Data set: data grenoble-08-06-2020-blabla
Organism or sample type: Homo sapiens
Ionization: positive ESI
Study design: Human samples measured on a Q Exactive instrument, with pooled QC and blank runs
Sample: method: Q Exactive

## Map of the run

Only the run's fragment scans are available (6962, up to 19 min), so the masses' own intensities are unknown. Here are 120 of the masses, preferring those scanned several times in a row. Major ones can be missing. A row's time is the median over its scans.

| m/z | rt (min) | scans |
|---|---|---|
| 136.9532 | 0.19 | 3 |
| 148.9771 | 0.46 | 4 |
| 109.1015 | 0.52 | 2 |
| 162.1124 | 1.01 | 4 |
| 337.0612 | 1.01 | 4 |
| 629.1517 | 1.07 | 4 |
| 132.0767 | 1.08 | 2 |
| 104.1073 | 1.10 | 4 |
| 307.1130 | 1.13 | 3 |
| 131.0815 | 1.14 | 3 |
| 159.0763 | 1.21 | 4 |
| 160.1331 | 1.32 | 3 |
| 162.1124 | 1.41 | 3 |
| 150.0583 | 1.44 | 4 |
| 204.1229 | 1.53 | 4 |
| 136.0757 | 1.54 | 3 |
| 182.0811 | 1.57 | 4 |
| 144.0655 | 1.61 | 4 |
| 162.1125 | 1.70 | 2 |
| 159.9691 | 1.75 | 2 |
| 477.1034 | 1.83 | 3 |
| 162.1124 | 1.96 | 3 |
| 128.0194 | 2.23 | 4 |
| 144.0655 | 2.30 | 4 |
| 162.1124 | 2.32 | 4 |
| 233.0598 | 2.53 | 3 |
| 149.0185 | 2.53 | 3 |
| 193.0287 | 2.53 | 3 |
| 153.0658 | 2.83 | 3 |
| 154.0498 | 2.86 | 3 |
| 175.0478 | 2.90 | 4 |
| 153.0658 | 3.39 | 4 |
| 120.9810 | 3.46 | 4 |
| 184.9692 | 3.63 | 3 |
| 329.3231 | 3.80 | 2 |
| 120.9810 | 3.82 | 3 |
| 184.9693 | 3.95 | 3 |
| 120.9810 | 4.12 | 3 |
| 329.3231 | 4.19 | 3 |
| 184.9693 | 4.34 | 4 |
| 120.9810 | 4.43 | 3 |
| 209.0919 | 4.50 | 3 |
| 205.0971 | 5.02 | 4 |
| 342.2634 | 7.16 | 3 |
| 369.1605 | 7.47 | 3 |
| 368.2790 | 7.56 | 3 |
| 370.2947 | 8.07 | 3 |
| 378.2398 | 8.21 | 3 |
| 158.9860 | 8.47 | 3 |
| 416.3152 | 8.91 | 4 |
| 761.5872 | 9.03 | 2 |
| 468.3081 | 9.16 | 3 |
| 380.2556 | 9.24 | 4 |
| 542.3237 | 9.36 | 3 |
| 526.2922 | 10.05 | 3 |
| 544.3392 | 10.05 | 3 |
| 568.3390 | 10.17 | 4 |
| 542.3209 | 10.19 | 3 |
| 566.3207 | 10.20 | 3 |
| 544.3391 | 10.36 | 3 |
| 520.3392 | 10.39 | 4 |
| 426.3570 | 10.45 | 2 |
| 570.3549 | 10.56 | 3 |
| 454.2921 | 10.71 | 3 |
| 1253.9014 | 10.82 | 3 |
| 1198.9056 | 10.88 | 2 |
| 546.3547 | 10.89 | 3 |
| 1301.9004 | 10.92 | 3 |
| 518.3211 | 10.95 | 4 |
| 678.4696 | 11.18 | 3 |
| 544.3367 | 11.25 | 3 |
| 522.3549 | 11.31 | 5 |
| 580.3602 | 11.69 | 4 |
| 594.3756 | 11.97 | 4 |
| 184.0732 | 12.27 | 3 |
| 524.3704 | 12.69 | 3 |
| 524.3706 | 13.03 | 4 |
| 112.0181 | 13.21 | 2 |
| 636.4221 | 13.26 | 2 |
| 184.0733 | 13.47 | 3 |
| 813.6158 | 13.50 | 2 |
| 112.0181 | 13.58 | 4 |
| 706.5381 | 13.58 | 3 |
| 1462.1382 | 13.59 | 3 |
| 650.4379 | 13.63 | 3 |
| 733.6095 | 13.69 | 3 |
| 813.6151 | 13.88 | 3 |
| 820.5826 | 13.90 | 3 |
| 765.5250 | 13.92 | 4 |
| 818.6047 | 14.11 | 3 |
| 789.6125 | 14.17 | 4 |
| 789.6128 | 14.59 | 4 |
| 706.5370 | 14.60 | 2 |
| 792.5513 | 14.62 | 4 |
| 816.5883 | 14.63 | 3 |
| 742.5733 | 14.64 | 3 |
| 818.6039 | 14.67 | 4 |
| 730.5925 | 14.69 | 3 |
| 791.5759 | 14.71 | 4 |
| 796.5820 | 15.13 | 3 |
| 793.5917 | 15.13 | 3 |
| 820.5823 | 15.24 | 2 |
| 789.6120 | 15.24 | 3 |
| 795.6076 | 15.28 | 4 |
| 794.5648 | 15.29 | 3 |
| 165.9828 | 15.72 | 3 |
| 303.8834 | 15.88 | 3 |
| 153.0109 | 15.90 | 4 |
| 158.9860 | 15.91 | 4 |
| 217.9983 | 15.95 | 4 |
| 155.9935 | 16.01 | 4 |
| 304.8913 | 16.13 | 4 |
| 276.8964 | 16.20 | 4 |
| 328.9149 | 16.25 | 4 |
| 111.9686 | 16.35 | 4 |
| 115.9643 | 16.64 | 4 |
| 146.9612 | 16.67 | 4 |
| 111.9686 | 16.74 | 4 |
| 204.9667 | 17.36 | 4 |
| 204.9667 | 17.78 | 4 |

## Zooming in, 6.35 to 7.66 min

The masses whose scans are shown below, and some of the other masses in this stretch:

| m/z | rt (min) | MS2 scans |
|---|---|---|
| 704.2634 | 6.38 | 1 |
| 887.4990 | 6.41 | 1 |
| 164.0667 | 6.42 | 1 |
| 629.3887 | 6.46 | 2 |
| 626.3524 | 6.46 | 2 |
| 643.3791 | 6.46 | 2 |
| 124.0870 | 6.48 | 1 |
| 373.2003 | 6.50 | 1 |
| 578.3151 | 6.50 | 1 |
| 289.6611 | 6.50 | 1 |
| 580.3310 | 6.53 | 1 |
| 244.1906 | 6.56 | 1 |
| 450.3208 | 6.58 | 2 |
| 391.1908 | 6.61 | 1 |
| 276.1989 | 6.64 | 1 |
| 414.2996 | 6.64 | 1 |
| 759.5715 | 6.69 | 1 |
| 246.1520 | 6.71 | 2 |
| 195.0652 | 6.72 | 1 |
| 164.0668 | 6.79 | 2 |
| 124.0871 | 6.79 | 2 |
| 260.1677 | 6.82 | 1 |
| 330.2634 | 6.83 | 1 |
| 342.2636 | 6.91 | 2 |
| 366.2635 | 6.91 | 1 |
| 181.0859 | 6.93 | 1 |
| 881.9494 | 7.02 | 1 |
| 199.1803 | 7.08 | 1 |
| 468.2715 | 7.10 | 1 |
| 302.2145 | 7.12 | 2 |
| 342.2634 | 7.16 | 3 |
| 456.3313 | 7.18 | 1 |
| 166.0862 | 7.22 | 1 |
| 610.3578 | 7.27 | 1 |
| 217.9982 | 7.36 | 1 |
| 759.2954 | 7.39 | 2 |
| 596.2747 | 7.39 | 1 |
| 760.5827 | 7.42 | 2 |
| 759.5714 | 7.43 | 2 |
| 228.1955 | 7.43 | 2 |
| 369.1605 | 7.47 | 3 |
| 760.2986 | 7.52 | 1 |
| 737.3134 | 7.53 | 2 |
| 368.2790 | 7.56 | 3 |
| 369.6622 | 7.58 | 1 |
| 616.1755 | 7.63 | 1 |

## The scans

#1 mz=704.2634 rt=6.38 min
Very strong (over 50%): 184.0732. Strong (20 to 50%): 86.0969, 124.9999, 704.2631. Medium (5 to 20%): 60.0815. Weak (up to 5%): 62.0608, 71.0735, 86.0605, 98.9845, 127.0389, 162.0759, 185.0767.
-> Fragments with one fitting formula: 86.0969 C5H12N+, 60.0815 C3H10N+. Formula: undetermined. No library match.

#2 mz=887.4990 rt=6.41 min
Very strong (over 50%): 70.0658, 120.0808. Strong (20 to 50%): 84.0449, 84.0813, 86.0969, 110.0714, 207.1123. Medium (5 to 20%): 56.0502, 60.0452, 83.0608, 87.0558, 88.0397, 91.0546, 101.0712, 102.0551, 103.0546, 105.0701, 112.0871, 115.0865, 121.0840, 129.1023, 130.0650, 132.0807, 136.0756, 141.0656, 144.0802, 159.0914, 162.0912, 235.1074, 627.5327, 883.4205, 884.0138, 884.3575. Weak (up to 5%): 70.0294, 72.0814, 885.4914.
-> Fragments with one fitting formula: 141.0656 C6H9N2O2+, 132.0807 C9H10N+, 130.0650 C9H8N+, 129.1023 C6H13N2O+, 120.0808 C8H10N+, 115.0865 C5H11N2O+, 112.0871 C5H10N3+, 110.0714 C5H8N3+, 105.0701 C8H9+, 103.0546 C8H7+, 102.0551 C4H8NO2+, 101.0712 C4H9N2O+, 91.0546 C7H7+, 88.0397 C3H6NO2+, 87.0558 C3H7N2O+, 86.0969 C5H12N+, 84.0813 C5H10N+, 84.0449 C4H6NO+, 83.0608 C4H7N2+, 70.0658 C4H8N+, 56.0502 C3H6N+. Formula: undetermined. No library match.

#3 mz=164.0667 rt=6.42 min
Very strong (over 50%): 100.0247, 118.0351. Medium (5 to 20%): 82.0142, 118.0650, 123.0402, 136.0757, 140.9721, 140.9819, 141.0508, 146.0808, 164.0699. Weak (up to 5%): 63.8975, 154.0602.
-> Likely magnesium adduct ion: MgC6H10N3O+.

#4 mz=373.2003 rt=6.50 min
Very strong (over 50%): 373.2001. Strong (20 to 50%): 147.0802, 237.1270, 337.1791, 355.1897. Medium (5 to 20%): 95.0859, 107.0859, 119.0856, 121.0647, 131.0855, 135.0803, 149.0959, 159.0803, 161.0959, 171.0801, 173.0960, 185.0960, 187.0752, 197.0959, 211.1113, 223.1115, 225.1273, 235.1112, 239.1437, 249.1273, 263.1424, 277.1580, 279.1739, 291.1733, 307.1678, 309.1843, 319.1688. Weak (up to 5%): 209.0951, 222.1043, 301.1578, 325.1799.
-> Ion formula C22H29O5+; adduct and structure open. Class: Steroids and steroid derivatives.
Annotated peaks:
- 373.2001 C22H29O5+ (precursor)
- 325.1799 C21H25O3+
- 239.1437 C17H19O+
- 225.1273 C16H17O+
- 223.1115 C16H15O+
- 222.1043 C16H14O+•
- 211.1113 C15H15O+
- 197.0959 C14H13O+
- 187.0752 C12H11O2+
- 185.0960 C13H13O+
- 173.0960 C12H13O+
- 171.0801 C12H11O+
- 161.0959 C11H13O+
- 159.0803 C11H11O+
- 149.0959 C10H13O+
- 147.0802 C10H11O+
- 135.0803 C9H11O+
- 131.0855 C10H11+
- 121.0647 C8H9O+
- 119.0856 C9H11+
- 107.0859 C8H11+
- 95.0859 C7H11+

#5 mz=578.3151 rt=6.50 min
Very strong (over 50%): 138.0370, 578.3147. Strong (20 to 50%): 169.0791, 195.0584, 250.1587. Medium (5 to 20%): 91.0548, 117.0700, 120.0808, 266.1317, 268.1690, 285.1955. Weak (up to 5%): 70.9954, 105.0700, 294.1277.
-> Fragments with one fitting formula: 120.0808 C8H10N+, 117.0700 C9H9+, 91.0548 C7H7+. Formula: undetermined. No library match.

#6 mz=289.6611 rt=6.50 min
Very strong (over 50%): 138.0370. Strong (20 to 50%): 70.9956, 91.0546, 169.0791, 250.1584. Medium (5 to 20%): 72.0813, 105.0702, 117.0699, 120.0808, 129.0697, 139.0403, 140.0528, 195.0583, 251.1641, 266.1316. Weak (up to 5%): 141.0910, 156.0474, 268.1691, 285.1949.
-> Fragments with one fitting formula: 72.0813 C4H10N+. Formula: undetermined. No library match.

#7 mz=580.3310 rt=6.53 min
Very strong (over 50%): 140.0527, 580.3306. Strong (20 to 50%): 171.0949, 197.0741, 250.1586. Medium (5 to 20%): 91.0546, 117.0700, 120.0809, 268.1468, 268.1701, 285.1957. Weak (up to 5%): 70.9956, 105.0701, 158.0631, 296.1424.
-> Ion formula C32H46N5O3S+; adduct and structure open.
Annotated peaks:
- 580.3306 C32H46N5O3S+ (precursor)
- 296.1424 C14H22N3O2S+
- 285.1957 C16H23N5+•
- 268.1468 C18H20O2+•
- 250.1586 C10H24N3O2S+
- 197.0741 C9H13N2OS+
- 171.0949 C8H15N2S+
- 140.0527 C7H10NS+
- 120.0809 C8H10N+
- 117.0700 C9H9+
- 91.0546 C7H7+
- 70.9956 C3H3S+

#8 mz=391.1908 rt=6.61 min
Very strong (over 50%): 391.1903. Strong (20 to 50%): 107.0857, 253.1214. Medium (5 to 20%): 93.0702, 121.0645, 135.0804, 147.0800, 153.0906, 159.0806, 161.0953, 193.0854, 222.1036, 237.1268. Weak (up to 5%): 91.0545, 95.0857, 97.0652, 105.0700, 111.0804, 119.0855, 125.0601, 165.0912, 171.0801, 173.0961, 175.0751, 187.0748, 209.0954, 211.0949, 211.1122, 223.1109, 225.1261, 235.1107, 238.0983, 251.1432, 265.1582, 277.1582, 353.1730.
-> Fragments with one fitting formula: 125.0601 C7H9O2+, 119.0855 C9H11+, 111.0804 C7H11O+, 107.0857 C8H11+, 105.0700 C8H9+, 97.0652 C6H9O+, 95.0857 C7H11+, 93.0702 C7H9+, 91.0545 C7H7+. Formula: undetermined. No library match.

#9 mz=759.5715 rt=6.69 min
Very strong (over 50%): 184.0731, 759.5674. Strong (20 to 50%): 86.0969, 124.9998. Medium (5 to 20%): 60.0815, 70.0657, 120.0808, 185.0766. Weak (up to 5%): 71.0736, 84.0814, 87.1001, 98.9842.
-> [M+H]+ of PC 34:2, C42H80NO8P. What was isolated is the M+1 isotope of that ion.

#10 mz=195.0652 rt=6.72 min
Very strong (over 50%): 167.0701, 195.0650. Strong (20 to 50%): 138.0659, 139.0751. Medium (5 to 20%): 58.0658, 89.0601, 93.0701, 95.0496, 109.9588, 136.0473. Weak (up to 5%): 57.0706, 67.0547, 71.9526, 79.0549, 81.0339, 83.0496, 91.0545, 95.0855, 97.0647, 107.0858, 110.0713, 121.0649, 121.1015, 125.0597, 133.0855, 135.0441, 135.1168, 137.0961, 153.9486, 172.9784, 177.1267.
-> Ion formula C10H11O4+; adduct and structure open.
Annotated peaks:
- 195.0650 C10H11O4+ (precursor)
- 167.0701 C9H11O3+
- 139.0751 C8H11O2+
- 135.0441 C8H7O2+
- 125.0597 C7H9O2+
- 121.0649 C8H9O+
- 107.0858 C8H11+
- 95.0496 C6H7O+
- 93.0701 C7H9+
- 81.0339 C5H5O+
- 79.0549 C6H7+

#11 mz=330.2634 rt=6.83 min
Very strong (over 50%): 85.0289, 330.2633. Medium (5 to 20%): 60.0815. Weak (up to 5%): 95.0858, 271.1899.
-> CAR 11:0, C18H35NO4, [M+H]+; acylcarnitine by its class-specific fragments.
Annotated peaks:
- 330.2633 C18H36NO4+ (precursor)
- 85.0289 C4H5O2+
- 60.0815 C3H10N+

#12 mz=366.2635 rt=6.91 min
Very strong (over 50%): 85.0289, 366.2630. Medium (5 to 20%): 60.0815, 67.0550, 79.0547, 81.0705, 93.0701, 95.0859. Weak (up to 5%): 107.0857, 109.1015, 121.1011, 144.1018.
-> Ion formula C21H36NO4+; adduct and structure open.
Annotated peaks:
- 366.2630 C21H36NO4+ (precursor)
- 121.1011 C9H13+
- 107.0857 C8H11+
- 95.0859 C7H11+
- 93.0701 C7H9+
- 85.0289 C4H5O2+
- 81.0705 C6H9+
- 79.0547 C6H7+
- 67.0550 C5H7+
- 60.0815 C3H10N+

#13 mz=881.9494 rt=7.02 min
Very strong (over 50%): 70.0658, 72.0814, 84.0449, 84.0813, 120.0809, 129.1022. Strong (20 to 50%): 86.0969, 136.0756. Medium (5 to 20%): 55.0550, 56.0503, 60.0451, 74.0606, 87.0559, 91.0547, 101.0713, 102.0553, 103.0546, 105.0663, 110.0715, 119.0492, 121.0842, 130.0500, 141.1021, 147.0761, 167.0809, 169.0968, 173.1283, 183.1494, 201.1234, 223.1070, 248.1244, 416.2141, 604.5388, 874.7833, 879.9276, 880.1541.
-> Fragments with one fitting formula: 130.0500 C5H8NO3+, 129.1022 C6H13N2O+, 120.0809 C8H10N+, 110.0715 C5H8N3+, 105.0663 C3H9N2O2+, 103.0546 C8H7+, 102.0553 C4H8NO2+, 101.0713 C4H9N2O+, 91.0547 C7H7+, 87.0559 C3H7N2O+, 86.0969 C5H12N+, 84.0813 C5H10N+, 84.0449 C4H6NO+, 74.0606 C3H8NO+, 72.0814 C4H10N+, 70.0658 C4H8N+, 60.0451 C2H6NO+, 55.0550 C4H7+. Formula: undetermined. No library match.

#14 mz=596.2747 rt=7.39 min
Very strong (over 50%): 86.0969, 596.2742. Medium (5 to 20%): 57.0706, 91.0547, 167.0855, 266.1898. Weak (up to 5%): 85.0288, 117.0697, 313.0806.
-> Ion formula probably C35H38N3O6+.
Ranked candidates for C35H37N3O6 [M+H]+:
- COc1ccc(-c2c(-c3ccccc3)c(C(=O)C(=O)NCCCN(C)C)n3ccc4cc(OC)c(OC)cc4c23)cc1OC: 29%
- COC(=O)c1c(C)nc(C)c(C(=O)OC(C)(C)CNCCC(c2ccccc2)c2ccccc2)c1-c1cccc([N+](=O)[O-])c1 (in silico): 5%
- other: 66%
Annotated peaks:
- 596.2742 C35H38N3O6+ (precursor)
- 167.0855 C13H11+
- 91.0547 C7H7+
- 86.0969 C5H12N+
- 57.0706 C4H9+

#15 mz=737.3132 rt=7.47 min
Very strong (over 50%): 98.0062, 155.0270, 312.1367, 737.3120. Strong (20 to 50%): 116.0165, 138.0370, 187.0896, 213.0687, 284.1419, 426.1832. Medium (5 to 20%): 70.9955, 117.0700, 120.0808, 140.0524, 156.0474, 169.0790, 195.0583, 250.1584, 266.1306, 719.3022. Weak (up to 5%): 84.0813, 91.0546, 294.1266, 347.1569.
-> Fragments with one fitting formula: 120.0808 C8H10N+, 117.0700 C9H9+. Formula: undetermined. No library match.

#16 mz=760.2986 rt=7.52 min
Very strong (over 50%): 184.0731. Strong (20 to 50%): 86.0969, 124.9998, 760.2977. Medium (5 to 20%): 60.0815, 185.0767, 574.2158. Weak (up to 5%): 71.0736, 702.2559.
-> Fragments with one fitting formula: 86.0969 C5H12N+, 60.0815 C3H10N+. Formula: undetermined. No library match.

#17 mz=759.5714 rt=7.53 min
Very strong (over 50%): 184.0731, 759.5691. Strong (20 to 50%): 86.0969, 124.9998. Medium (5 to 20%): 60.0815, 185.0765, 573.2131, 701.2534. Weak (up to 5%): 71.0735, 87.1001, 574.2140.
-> [M+H]+ of PC 34:2, C42H80NO8P. What was isolated is the M+1 isotope of that ion.

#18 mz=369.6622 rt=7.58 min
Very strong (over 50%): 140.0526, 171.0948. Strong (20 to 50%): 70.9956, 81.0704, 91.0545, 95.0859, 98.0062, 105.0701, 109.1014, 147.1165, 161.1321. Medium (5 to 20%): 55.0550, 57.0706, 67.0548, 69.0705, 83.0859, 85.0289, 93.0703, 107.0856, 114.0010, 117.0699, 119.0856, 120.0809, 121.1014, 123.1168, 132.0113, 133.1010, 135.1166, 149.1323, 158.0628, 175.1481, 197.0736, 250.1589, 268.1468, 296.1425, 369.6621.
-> Fragments with one fitting formula: 149.1323 C11H17+, 135.1166 C10H15+, 133.1010 C10H13+, 123.1168 C9H15+, 121.1014 C9H13+, 120.0809 C8H10N+, 119.0856 C9H11+, 117.0699 C9H9+, 109.1014 C8H13+, 107.0856 C8H11+, 105.0701 C8H9+, 95.0859 C7H11+, 93.0703 C7H9+, 91.0545 C7H7+, 85.0289 C4H5O2+, 83.0859 C6H11+, 81.0704 C6H9+, 69.0705 C5H9+, 67.0548 C5H7+, 57.0706 C4H9+. Formula: undetermined. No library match.

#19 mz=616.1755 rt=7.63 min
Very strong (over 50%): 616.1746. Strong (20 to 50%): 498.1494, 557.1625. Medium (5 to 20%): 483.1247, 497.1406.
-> Tentative formulas, best first: C40H26NO6+, score 0.10. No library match.

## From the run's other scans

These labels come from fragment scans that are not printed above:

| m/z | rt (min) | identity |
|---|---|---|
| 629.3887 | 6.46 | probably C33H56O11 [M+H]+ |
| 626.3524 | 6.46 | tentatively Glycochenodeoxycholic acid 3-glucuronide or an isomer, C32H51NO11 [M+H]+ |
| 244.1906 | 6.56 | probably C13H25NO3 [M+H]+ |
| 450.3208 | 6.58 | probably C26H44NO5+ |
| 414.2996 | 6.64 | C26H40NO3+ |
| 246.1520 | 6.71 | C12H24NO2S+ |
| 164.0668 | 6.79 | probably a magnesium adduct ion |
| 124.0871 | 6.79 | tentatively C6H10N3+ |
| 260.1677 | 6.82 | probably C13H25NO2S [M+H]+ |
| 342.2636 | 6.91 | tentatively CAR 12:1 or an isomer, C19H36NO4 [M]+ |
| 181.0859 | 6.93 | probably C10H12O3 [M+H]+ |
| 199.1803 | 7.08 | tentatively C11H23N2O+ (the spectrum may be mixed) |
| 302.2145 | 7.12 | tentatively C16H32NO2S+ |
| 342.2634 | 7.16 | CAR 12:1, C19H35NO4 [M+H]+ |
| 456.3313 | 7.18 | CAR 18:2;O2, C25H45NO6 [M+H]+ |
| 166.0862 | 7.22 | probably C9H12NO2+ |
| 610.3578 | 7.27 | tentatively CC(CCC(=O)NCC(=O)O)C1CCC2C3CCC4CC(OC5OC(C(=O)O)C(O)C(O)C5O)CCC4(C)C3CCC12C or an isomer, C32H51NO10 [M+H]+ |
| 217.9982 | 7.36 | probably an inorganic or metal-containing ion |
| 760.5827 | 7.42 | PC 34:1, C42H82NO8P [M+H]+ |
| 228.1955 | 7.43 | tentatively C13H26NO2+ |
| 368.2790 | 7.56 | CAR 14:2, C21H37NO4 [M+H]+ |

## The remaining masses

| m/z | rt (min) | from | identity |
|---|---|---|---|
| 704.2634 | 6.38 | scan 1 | unlabelled |
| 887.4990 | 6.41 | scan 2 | unlabelled |
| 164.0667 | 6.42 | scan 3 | probably a magnesium adduct ion |
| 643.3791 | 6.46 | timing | probably [M+NH4]+ of the molecule that gives 626.3524 (tentatively Glycochenodeoxycholic acid 3-glucuronide or an isomer) |
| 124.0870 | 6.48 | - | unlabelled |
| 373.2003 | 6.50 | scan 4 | C22H29O5+ |
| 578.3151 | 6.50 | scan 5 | unlabelled |
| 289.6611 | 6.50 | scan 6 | unlabelled |
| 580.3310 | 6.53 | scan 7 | C32H46N5O3S+ |
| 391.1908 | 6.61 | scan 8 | unlabelled |
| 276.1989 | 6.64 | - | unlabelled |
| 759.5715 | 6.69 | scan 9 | perhaps an isotope peak of C42H81NO8P+ |
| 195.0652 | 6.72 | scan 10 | C10H11O4+ |
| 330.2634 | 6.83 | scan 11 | CAR 11:0, C18H35NO4 [M+H]+ |
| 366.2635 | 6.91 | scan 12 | C21H36NO4+ |
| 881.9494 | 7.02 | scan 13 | unlabelled |
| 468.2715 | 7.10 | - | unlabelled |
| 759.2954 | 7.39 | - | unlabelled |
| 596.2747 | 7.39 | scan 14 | tentatively C35H38N3O6+ |
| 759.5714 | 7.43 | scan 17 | perhaps an isotope peak of C42H81NO8P+ |
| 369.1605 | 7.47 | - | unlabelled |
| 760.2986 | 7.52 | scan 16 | unlabelled |
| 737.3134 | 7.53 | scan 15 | unlabelled |
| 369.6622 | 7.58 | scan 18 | unlabelled |
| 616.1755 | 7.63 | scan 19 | unlabelled |

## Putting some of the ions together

- At 6.46 min, 2 masses probably come from one molecule, tentatively Glycochenodeoxycholic acid 3-glucuronide or an isomer (C32H51NO11): 626.3524 [M+H]+ and 643.3791 [M+NH4]+.